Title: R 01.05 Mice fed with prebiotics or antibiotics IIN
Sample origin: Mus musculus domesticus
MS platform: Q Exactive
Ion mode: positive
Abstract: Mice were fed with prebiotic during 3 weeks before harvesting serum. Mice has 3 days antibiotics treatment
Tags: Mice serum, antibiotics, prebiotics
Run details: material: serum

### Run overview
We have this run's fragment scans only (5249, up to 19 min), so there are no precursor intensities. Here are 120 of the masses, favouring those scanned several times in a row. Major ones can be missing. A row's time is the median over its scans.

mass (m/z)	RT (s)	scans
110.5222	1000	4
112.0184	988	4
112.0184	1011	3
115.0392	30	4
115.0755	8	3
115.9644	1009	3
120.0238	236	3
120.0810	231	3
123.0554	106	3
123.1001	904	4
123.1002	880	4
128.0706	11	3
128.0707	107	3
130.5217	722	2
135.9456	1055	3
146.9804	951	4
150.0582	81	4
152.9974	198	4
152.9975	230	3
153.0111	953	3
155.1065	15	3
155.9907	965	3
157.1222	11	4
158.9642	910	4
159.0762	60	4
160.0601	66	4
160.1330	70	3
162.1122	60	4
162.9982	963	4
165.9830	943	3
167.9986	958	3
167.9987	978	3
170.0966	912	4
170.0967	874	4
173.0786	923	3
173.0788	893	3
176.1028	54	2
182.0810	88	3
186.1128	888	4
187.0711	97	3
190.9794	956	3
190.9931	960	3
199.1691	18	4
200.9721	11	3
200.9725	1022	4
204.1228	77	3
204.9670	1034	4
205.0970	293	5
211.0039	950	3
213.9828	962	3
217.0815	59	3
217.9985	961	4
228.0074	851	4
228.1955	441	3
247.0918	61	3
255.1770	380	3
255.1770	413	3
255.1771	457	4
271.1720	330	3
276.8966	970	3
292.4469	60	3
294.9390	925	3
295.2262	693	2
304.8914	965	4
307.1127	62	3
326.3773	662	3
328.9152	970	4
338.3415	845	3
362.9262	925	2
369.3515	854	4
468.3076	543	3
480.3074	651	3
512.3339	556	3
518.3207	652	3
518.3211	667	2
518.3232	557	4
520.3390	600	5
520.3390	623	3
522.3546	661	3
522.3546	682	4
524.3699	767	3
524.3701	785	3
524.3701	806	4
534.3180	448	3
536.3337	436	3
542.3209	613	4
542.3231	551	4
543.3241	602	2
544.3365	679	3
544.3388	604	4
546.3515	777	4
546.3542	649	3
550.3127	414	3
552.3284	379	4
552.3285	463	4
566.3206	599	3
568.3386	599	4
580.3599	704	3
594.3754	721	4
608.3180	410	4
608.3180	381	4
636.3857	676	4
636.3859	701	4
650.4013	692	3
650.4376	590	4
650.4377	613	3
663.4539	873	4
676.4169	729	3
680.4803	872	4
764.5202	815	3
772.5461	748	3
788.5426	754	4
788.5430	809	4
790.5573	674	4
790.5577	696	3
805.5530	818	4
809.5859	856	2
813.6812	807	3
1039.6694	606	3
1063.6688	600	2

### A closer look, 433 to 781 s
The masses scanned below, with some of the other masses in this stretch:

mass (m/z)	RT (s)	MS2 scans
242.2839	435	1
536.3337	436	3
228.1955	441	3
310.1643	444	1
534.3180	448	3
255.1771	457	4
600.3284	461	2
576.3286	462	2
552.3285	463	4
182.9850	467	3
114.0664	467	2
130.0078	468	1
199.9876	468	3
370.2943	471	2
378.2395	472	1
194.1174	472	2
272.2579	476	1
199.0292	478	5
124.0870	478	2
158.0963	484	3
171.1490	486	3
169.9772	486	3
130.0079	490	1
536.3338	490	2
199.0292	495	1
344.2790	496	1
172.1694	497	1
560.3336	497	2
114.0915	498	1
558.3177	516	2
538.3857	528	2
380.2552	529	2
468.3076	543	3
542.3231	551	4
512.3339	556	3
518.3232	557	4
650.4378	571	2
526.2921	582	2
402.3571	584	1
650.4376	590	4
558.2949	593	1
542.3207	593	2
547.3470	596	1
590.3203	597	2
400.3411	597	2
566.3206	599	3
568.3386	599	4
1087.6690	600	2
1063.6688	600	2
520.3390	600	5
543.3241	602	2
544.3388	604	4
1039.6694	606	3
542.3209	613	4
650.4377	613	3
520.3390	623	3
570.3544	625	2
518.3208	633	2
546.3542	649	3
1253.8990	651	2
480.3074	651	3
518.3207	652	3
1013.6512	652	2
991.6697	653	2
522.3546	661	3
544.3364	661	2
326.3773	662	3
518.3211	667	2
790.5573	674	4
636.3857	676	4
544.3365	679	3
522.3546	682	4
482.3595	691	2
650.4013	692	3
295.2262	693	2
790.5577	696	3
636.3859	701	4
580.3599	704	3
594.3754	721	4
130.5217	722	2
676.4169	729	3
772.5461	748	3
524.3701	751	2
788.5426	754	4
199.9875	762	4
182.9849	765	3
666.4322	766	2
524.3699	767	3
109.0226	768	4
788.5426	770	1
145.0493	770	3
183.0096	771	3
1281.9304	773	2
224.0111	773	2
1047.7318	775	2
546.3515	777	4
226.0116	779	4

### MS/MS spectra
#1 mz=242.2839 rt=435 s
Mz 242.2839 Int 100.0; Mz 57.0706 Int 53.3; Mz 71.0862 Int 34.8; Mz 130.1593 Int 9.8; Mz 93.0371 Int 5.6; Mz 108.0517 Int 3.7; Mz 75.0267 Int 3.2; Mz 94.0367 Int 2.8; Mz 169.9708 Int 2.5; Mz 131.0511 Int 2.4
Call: Ion formula C16H36N+; adduct and structure open. Confidence 1.00. Class: Organonitrogen compounds.
Peak formulas, by exact mass:
- 242.2839 = C16H36N+ precursor
- 130.1593 = C8H20N+
- 71.0862 = C5H11+
- 57.0706 = C4H9+

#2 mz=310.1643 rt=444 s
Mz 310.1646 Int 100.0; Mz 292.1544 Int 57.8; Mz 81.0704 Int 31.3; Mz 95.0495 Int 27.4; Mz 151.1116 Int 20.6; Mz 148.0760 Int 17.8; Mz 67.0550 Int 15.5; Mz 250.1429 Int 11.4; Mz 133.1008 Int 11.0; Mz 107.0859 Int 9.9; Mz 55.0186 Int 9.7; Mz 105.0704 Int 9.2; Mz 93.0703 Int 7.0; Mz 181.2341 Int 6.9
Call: Ion formula C16H24NO5+; adduct and structure open. Confidence 0.99.
Peak formulas, by exact mass:
- 310.1646 = C16H24NO5+ precursor
- 292.1544 = C16H22NO4+
- 151.1116 = C10H15O+
- 148.0760 = C9H10NO+
- 133.1008 = C10H13+
- 107.0859 = C8H11+
- 105.0704 = C8H9+
- 95.0495 = C6H7O+
- 93.0703 = C7H9+
- 81.0704 = C6H9+
- 67.0550 = C5H7+
- 55.0186 = C3H3O+

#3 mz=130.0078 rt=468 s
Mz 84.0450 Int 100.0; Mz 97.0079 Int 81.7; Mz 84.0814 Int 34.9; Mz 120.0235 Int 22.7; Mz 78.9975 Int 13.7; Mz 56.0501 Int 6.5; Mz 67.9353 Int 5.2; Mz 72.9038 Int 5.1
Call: Likely aluminium adduct ion: AlC3H5NO3+. Confidence 0.52.

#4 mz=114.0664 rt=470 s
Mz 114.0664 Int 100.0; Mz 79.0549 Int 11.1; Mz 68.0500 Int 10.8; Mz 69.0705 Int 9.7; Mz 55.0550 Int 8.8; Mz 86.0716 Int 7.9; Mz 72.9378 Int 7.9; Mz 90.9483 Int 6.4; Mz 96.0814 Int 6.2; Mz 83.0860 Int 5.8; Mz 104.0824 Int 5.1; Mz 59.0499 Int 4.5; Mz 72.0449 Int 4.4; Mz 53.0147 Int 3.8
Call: Ion formula C4H8N3O+; adduct and structure open.

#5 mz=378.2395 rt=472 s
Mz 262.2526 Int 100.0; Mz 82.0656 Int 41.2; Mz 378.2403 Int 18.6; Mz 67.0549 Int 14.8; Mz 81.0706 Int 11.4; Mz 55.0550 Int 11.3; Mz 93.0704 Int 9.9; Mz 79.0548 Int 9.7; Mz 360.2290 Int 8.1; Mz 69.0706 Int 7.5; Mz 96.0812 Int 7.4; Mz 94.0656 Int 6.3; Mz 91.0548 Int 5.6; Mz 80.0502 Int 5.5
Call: Ion formula C18H37NO5P+; adduct and structure open.

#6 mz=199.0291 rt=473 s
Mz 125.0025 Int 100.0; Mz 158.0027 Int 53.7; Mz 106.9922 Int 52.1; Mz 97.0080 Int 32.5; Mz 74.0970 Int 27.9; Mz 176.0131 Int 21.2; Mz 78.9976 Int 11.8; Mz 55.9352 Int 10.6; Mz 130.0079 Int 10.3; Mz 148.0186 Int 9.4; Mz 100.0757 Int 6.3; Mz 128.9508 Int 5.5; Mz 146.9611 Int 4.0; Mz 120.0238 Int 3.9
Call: Not annotated.

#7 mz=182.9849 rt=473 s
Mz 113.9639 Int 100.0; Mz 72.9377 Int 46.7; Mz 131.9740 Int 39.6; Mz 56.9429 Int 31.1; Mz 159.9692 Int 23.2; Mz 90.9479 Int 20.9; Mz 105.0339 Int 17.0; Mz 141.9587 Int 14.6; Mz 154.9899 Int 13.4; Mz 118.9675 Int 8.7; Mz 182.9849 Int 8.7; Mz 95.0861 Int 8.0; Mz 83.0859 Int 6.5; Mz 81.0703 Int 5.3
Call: Reads as inorganic or metal-containing ion. A better scan would help confirm this. Confidence 0.78.

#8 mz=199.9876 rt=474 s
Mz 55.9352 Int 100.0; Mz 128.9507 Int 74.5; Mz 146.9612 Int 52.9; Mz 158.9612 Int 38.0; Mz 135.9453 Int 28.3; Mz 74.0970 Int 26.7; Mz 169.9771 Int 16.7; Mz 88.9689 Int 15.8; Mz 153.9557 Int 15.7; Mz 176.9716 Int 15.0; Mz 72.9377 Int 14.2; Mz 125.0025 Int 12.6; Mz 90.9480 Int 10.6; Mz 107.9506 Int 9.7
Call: Reads as inorganic or metal-containing ion. Confidence 0.80.

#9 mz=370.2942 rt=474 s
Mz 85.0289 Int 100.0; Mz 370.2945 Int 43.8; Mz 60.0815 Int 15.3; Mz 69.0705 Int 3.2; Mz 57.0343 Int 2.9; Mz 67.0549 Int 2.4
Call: Likely formula C21H40NO4 ([M]+, ion C21H40NO4+). Confidence 0.89. Class: Fatty Acyls.
Peak formulas, by exact mass:
- 370.2945 = C21H40NO4+ precursor
- 85.0289 = C4H5O2+
- 60.0815 = C3H10N+

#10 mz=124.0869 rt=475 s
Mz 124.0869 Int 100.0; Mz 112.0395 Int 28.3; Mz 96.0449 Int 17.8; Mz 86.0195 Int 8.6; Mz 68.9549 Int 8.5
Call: Ion formula probably C6H10N3+. A better scan would help confirm this.

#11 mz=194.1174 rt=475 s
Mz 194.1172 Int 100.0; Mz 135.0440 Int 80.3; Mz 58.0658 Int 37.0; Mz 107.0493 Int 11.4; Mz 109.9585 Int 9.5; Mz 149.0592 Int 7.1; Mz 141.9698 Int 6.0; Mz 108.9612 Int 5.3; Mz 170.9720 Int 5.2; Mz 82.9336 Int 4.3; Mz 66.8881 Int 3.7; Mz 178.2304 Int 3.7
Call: Ion formula probably C11H16NO2+. This spectrum alone may not be enough to confirm it. Confidence 0.77.
Possible structures for C11H15NO2 [M+H]+ (probability):
- Butyl 4-aminobenzoate, CCCCOC(=O)c1ccc(N)cc1 (19%)
- none of these (81%)
Peak formulas, by exact mass:
- 194.1172 = C11H16NO2+ precursor
- 149.0592 = C9H9O2+
- 135.0440 = C8H7O2+
- 107.0493 = C7H7O+
- 58.0658 = C3H8N+

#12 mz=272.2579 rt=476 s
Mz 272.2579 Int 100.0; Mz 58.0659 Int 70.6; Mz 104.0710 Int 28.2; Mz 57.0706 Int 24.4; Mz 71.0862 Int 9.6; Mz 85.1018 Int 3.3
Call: [M+H]+ of C16H33NO2; probably 2-(Dodecyldimethylammonio)acetate, CCCCCCCCCCCC[N+](C)(C)CC(=O)[O-] or a near isomer. Confidence 0.82. Class: Carboxylic acids and derivatives.
Peak formulas, by exact mass:
- 272.2579 = C16H34NO2+ precursor
- 104.0710 = C4H10NO2+
- 85.1018 = C6H13+
- 71.0862 = C5H11+
- 58.0659 = C3H8N+
- 57.0706 = C4H9+

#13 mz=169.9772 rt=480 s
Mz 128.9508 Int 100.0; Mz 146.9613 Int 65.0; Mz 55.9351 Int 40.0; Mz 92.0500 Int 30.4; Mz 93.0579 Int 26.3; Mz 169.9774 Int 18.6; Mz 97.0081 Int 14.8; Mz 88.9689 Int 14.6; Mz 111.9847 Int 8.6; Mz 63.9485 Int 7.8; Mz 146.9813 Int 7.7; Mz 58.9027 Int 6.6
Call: Reads as inorganic or metal-containing ion. Confidence 0.80.

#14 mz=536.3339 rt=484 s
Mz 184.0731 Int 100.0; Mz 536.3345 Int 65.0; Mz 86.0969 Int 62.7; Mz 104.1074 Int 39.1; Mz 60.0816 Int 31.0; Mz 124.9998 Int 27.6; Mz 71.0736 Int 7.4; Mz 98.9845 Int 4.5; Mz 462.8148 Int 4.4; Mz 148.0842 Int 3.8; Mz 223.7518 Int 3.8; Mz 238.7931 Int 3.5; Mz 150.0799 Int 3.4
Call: A weak lead: LPC 18:2;O, C26H50NO8P, [M+H]+. Confidence 0.92.
Peak formulas, by exact mass:
- 536.3345 = C26H51NO8P+ precursor
- 184.0731 = C5H15NO4P+
- 124.9998 = C2H6O4P+
- 104.1074 = C5H14NO+
- 98.9845 = H4O4P+
- 86.0969 = C5H12N+
- 60.0816 = C3H10N+

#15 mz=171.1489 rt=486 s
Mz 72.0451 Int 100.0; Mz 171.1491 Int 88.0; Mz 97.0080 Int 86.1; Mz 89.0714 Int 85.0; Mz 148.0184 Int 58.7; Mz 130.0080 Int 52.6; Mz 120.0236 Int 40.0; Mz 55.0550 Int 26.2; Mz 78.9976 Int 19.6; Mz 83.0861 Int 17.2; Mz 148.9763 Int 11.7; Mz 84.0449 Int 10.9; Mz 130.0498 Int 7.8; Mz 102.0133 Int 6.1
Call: Likely formula C9H18N2O ([M+H]+, ion C9H19N2O+).

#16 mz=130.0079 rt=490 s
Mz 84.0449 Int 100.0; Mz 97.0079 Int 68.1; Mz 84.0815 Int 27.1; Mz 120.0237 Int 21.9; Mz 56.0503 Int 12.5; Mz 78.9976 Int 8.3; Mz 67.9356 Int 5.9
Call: Unassigned.

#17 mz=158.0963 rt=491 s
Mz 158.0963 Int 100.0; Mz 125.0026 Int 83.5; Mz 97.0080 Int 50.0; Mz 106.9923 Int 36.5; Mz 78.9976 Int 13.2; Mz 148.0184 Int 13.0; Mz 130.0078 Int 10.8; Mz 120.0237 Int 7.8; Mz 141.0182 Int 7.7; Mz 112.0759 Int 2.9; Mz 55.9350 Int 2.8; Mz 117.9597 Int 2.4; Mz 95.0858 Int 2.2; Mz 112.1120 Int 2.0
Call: Ion formula probably C11H12N+. Possibly formed in the source. Much of the strong signal is not assigned to this ion.

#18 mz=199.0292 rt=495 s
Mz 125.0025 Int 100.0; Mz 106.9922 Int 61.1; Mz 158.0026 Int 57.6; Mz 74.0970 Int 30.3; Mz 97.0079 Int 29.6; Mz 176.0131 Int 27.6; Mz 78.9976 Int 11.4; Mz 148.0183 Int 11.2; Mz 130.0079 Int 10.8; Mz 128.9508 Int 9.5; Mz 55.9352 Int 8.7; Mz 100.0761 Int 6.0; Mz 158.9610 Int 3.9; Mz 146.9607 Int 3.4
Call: Unassigned.

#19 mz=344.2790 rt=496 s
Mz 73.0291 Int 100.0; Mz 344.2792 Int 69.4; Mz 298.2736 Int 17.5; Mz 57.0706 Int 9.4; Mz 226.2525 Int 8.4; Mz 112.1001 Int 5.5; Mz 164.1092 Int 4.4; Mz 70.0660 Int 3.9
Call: Ion formula probably C19H38NO4+. Confidence 0.74.
Peak formulas, by exact mass:
- 344.2792 = C19H38NO4+ precursor
- 226.2525 = C15H32N+
- 73.0291 = C3H5O2+
- 57.0706 = C4H9+

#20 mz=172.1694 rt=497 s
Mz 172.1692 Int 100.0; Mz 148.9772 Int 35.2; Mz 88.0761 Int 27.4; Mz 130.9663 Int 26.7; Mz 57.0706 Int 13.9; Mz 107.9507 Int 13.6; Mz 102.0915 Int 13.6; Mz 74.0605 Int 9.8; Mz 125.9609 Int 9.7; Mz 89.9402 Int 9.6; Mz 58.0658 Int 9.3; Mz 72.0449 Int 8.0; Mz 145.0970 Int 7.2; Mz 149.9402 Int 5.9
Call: Likely formula C10H21NO ([M+H]+, ion C10H22NO+).

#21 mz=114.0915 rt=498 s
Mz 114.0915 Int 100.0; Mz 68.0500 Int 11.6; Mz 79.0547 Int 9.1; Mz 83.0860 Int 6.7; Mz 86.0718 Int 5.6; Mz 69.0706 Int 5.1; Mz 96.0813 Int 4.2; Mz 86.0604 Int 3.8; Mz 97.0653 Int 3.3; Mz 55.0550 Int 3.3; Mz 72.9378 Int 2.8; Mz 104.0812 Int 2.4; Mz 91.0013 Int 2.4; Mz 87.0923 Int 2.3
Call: Likely Caprolactam, OC1=NCCCCC1 (C6H11NO, [M+H]+). Confidence 0.76.
Possible structures for C6H11NO [M+H]+ (probability):
- Caprolactam, OC1=NCCCCC1 (76%)
- Cyclohexanone oxime, ON=C1CCCCC1 (3%)
- none of these (21%)
Peak formulas, by exact mass:
- 114.0915 = C6H12NO+ precursor
- 97.0653 = C6H9O+
- 96.0813 = C6H10N+
- 86.0604 = C4H8NO+
- 79.0547 = C6H7+
- 69.0706 = C5H9+
- 68.0500 = C4H6N+
- 55.0550 = C4H7+

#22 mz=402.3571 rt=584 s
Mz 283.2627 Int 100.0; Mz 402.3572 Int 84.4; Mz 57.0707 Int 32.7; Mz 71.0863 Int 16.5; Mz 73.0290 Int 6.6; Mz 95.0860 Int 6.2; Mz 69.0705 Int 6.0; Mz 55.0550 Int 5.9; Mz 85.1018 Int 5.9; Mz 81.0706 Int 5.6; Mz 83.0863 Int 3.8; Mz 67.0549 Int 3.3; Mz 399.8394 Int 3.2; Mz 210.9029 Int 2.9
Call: Ion formula C23H48NO4+; adduct and structure open. Confidence 0.99.
Possible structures for C23H48NO4 [M]+ (probability):
- 2-hexadecanoyloxyethyl-bis(2-hydroxyethyl)-methylazanium, CCCCCCCCCCCCCCCC(=O)OCC[N+](C)(CCO)CCO (37%)
- none of these (63%)
Peak formulas, by exact mass:
- 402.3572 = C23H48NO4+ precursor
- 283.2627 = C18H35O2+
- 95.0860 = C7H11+
- 85.1018 = C6H13+
- 81.0706 = C6H9+
- 73.0290 = C3H5O2+
- 71.0863 = C5H11+
- 69.0705 = C5H9+
- 57.0707 = C4H9+
- 55.0550 = C4H7+

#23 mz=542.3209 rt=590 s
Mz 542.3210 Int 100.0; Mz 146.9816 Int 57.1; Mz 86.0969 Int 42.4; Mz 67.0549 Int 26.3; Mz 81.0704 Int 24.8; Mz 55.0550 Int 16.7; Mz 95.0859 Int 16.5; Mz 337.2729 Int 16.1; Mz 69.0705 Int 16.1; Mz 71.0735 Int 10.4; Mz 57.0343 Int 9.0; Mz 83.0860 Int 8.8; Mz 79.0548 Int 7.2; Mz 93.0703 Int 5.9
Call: Likely the lipid LPC 18:2 (C26H50NO7P, [M+Na]+). Confidence 0.83.
Peak formulas, by exact mass:
- 542.3210 = C26H50NNaO7P+ precursor
- 337.2729 = C19H38NaO3+
- 146.9816 = C2H5NaO4P+
- 95.0859 = C7H11+
- 93.0703 = C7H9+
- 86.0969 = C5H12N+
- 83.0860 = C6H11+
- 81.0704 = C6H9+
- 79.0548 = C6H7+
- 69.0705 = C5H9+
- 67.0549 = C5H7+
- 57.0343 = C3H5O+
- 55.0550 = C4H7+

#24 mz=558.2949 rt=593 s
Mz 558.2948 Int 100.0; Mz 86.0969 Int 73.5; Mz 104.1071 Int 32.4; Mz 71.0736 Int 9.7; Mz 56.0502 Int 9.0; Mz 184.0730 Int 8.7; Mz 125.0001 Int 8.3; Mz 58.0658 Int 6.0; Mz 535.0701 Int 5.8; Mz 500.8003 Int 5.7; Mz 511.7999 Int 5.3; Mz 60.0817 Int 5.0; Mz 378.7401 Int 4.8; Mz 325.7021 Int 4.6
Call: Appears at about the same time as scan 23, and together they fit one molecule, C26H50NO7P, as [M+Na]+ there and [M+K]+ here. The ion is then C26H50KNO7P+.
Peak formulas, by exact mass:
- 558.2948 = C26H50KNO7P+ precursor
- 104.1071 = C5H14NO+
- 86.0969 = C5H12N+
- 60.0817 = C3H10N+
- 58.0658 = C3H8N+
- 56.0502 = C3H6N+

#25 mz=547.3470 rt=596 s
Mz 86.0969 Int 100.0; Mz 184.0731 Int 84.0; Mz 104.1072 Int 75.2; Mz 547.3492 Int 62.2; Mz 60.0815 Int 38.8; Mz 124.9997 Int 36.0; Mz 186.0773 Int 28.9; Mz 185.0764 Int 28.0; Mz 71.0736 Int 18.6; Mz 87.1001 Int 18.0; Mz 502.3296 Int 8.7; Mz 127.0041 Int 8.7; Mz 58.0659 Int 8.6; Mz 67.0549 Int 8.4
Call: Ion C27H52N2O7P+; neutral C27H51N2O7P, RDBE 4; structure open.
Peak formulas, by exact mass:
- 547.3492 = C27H52N2O7P+ precursor
- 502.3296 = C26H49NO6P+
- 186.0773 = C8H12NO4+
- 184.0731 = C5H15NO4P+
- 124.9997 = C2H6O4P+
- 104.1072 = C5H14NO+
- 86.0969 = C5H12N+
- 67.0549 = C5H7+
- 60.0815 = C3H10N+
- 58.0659 = C3H8N+

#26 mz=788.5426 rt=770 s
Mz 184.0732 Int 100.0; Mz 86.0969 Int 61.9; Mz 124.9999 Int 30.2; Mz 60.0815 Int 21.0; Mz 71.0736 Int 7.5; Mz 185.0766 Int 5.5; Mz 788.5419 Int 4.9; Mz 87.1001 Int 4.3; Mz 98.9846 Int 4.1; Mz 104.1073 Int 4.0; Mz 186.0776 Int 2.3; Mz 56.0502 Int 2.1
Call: Likely the lipid PS 36:2 (C42H78NO10P, [M+H]+). Confidence 0.83.
Peak formulas, by exact mass:
- 788.5419 = C42H79NO10P+ precursor
- 184.0732 = C5H15NO4P+
- 124.9999 = C2H6O4P+
- 104.1073 = C5H14NO+
- 98.9846 = H4O4P+
- 86.0969 = C5H12N+
- 60.0815 = C3H10N+

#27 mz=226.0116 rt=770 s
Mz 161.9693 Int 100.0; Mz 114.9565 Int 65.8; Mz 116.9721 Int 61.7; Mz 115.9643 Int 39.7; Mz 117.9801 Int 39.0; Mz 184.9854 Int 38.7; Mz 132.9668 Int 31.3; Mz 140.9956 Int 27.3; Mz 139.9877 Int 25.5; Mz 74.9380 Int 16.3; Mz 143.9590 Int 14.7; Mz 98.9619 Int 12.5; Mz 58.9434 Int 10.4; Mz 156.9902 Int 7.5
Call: Reads as inorganic or metal-containing ion. Confidence 0.80.

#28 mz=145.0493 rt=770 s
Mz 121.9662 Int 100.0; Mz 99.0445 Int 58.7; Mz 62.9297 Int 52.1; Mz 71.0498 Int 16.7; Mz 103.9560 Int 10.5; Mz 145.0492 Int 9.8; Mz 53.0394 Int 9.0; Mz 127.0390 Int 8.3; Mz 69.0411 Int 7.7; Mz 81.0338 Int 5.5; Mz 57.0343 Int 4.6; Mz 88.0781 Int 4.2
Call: Ion formula C6H9O4+; adduct and structure open. Much of the strong signal is not assigned to this ion.

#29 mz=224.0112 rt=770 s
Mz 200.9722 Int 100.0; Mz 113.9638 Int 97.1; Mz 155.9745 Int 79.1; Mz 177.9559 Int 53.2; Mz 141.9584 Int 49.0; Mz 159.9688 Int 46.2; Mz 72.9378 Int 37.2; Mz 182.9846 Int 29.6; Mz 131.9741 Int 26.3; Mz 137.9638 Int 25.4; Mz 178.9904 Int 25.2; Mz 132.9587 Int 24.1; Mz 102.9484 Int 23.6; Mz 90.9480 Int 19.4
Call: Reads as inorganic or metal-containing ion. Confidence 0.80.

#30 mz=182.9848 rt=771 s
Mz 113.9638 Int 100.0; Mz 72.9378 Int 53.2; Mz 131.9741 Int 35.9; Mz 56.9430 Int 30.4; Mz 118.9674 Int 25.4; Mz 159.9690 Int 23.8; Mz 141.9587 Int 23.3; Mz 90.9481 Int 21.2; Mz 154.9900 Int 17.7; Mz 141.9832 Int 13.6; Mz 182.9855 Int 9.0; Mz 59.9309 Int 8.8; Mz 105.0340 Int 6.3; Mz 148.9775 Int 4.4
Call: Reads as inorganic or metal-containing ion. Confidence 0.80.

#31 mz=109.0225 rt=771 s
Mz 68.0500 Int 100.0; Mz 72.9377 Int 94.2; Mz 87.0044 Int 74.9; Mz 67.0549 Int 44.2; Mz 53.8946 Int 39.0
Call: Reads as inorganic or metal-containing ion. A better scan would help confirm this. Confidence 0.78.

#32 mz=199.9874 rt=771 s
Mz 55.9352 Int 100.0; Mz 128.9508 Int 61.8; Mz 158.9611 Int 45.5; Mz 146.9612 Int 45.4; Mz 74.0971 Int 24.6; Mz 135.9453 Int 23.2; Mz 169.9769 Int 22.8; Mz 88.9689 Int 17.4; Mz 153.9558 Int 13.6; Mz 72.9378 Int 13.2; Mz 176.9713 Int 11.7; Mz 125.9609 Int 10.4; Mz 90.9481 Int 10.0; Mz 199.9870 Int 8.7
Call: Reads as inorganic or metal-containing ion. Confidence 0.80.

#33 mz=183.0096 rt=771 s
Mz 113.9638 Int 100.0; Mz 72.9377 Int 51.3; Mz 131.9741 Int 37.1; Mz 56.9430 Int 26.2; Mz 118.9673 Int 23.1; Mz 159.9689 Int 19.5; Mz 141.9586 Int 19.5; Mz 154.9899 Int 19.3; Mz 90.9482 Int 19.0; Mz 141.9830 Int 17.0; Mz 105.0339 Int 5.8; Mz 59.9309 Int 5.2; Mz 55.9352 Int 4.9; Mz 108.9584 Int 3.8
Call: Reads as inorganic or metal-containing ion. Confidence 0.80.

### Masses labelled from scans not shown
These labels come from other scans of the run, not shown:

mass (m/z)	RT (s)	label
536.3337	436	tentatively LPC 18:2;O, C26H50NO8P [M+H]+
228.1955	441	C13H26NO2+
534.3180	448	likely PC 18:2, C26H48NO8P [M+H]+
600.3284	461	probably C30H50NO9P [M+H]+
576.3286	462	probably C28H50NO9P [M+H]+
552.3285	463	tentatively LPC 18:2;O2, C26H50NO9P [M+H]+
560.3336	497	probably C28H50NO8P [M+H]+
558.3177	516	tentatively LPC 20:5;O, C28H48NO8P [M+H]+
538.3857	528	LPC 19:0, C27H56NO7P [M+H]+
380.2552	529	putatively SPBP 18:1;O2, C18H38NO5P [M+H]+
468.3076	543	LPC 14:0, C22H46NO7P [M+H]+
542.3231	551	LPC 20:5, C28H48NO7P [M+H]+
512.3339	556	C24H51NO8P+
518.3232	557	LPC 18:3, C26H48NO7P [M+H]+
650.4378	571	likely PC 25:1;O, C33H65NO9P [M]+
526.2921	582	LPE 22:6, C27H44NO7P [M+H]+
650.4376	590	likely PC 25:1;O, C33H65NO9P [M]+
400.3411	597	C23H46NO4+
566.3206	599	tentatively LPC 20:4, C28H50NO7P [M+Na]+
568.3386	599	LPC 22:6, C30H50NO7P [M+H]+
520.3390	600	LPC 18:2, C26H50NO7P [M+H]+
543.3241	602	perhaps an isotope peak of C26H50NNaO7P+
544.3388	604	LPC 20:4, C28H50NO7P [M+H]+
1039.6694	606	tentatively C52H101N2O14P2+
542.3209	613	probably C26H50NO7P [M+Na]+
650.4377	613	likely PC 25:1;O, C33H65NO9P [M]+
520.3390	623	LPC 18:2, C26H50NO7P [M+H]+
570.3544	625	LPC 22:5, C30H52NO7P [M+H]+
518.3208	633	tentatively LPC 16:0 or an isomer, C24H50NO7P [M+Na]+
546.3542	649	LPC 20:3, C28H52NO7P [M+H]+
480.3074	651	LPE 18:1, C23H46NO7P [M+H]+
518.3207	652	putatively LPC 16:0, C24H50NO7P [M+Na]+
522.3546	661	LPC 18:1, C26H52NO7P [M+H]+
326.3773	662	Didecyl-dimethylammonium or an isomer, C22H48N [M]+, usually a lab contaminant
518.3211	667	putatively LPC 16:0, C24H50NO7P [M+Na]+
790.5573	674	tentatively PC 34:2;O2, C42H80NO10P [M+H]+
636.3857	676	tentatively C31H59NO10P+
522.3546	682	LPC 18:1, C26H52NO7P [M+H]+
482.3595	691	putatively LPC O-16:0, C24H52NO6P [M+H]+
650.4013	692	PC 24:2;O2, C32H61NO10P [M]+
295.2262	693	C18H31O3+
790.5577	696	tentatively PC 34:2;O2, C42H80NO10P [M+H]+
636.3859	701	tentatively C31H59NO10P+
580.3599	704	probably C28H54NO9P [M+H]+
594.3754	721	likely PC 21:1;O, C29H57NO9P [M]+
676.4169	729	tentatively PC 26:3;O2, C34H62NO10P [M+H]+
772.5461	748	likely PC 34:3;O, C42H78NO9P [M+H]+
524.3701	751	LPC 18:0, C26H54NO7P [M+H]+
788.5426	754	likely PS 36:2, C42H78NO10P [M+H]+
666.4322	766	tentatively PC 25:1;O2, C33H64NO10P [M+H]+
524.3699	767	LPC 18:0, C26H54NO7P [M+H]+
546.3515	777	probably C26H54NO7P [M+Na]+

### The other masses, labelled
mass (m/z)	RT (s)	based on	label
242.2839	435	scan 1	C16H36N+
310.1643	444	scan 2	C16H24NO5+
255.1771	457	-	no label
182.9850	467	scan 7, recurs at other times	probably an inorganic or metal-containing ion (perhaps background, or a peak's tail)
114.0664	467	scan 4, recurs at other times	probably C4H8N3O+ (perhaps background, or a peak's tail)
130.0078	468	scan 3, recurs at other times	probably an aluminium adduct ion (perhaps background, or a peak's tail)
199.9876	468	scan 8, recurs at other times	probably an inorganic or metal-containing ion (perhaps background, or a peak's tail)
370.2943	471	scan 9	probably C21H40NO4 [M]+
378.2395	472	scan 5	probably C18H37NO5P+
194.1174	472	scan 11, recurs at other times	tentatively C11H16NO2+ (perhaps background, or a peak's tail)
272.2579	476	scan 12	likely 2-(Dodecyldimethylammonio)acetate or an isomer, C16H33NO2 [M+H]+, usually a lab contaminant
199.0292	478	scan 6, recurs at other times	no label (perhaps background, or a peak's tail)
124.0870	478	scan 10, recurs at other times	tentatively C6H10N3+ (perhaps background, or a peak's tail)
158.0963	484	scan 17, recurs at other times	tentatively C11H12N+ (the spectrum may be mixed) (perhaps background, or a peak's tail)
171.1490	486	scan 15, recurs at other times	probably C9H18N2O [M+H]+ (perhaps background, or a peak's tail)
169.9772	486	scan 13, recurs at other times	probably an inorganic or metal-containing ion (perhaps background, or a peak's tail)
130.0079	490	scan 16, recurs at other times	no label (perhaps background, or a peak's tail)
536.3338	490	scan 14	tentatively LPC 18:2;O, C26H50NO8P [M+H]+
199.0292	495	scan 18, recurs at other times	no label (perhaps background, or a peak's tail)
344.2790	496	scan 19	tentatively C19H38NO4+
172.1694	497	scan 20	probably C10H21NO [M+H]+
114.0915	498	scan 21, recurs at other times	likely Caprolactam, C6H11NO [M+H]+, usually a lab contaminant (perhaps background, or a peak's tail)
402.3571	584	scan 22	C23H48NO4+
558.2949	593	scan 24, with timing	probably [M+K]+ of the molecule that gives 542.3207 (likely LPC 18:2)
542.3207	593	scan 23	likely LPC 18:2, C26H50NO7P [M+Na]+
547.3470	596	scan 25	C27H52N2O7P+
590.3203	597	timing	probably [M+Na]+ of the molecule that gives 568.3386 (LPC 22:6)
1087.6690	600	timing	probably [2M+H]+ of the molecule that gives 544.3388 (LPC 20:4)
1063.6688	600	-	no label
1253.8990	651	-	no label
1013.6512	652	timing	probably [2M+Na]+ of the molecule that gives 518.3207 (putatively LPC 16:0)
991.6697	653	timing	probably [2M+H]+ of the molecule that gives 518.3207 (putatively LPC 16:0)
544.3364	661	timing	probably [M+Na]+ of the molecule that gives 522.3546 (LPC 18:1)
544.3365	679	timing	probably [M+Na]+ of the molecule that gives 522.3546 (LPC 18:1)
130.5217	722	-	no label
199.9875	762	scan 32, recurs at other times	probably an inorganic or metal-containing ion (perhaps background, or a peak's tail)
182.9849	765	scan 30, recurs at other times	probably an inorganic or metal-containing ion (perhaps background, or a peak's tail)
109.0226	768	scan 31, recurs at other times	probably an inorganic or metal-containing ion (perhaps background, or a peak's tail)
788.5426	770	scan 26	likely PS 36:2, C42H78NO10P [M+H]+
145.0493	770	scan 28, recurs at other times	probably C6H9O4+ (the spectrum may be mixed) (perhaps background, or a peak's tail)
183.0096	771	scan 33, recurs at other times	probably an inorganic or metal-containing ion (perhaps background, or a peak's tail)
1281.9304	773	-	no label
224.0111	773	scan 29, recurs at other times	probably an inorganic or metal-containing ion (perhaps background, or a peak's tail)
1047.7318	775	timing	probably [2M+H]+ of the molecule that gives 546.3515 (C26H54NO7P)
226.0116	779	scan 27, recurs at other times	probably an inorganic or metal-containing ion (perhaps background, or a peak's tail)

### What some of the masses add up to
- At 593 s, 2 masses probably come from one molecule, likely LPC 18:2 (C26H50NO7P): 542.3207 [M+Na]+ and 558.2949 [M+K]+.
- At 599 s, 2 masses probably come from one molecule, LPC 22:6 (C30H50NO7P): 568.3386 [M+H]+ and 590.3203 [M+Na]+.
- At 604 s, 2 masses probably come from one molecule, LPC 20:4 (C28H50NO7P): 544.3388 [M+H]+ and 1087.6690 [2M+H]+.
- At 652 s, 3 masses probably come from one molecule, putatively LPC 16:0 (C24H50NO7P): 518.3207 [M+Na]+, 991.6697 [2M+H]+ and 1013.6512 [2M+Na]+.
- At 661 s, 2 masses probably come from one molecule, LPC 18:1 (C26H52NO7P): 522.3546 [M+H]+ and 544.3364 [M+Na]+.
- At 682 s, 2 masses probably come from one molecule, LPC 18:1 (C26H52NO7P): 522.3546 [M+H]+ and 544.3365 [M+Na]+.
- At 777 s, 2 masses probably come from one molecule, C26H54NO7P: 546.3515 [M+Na]+ and 1047.7318 [2M+H]+.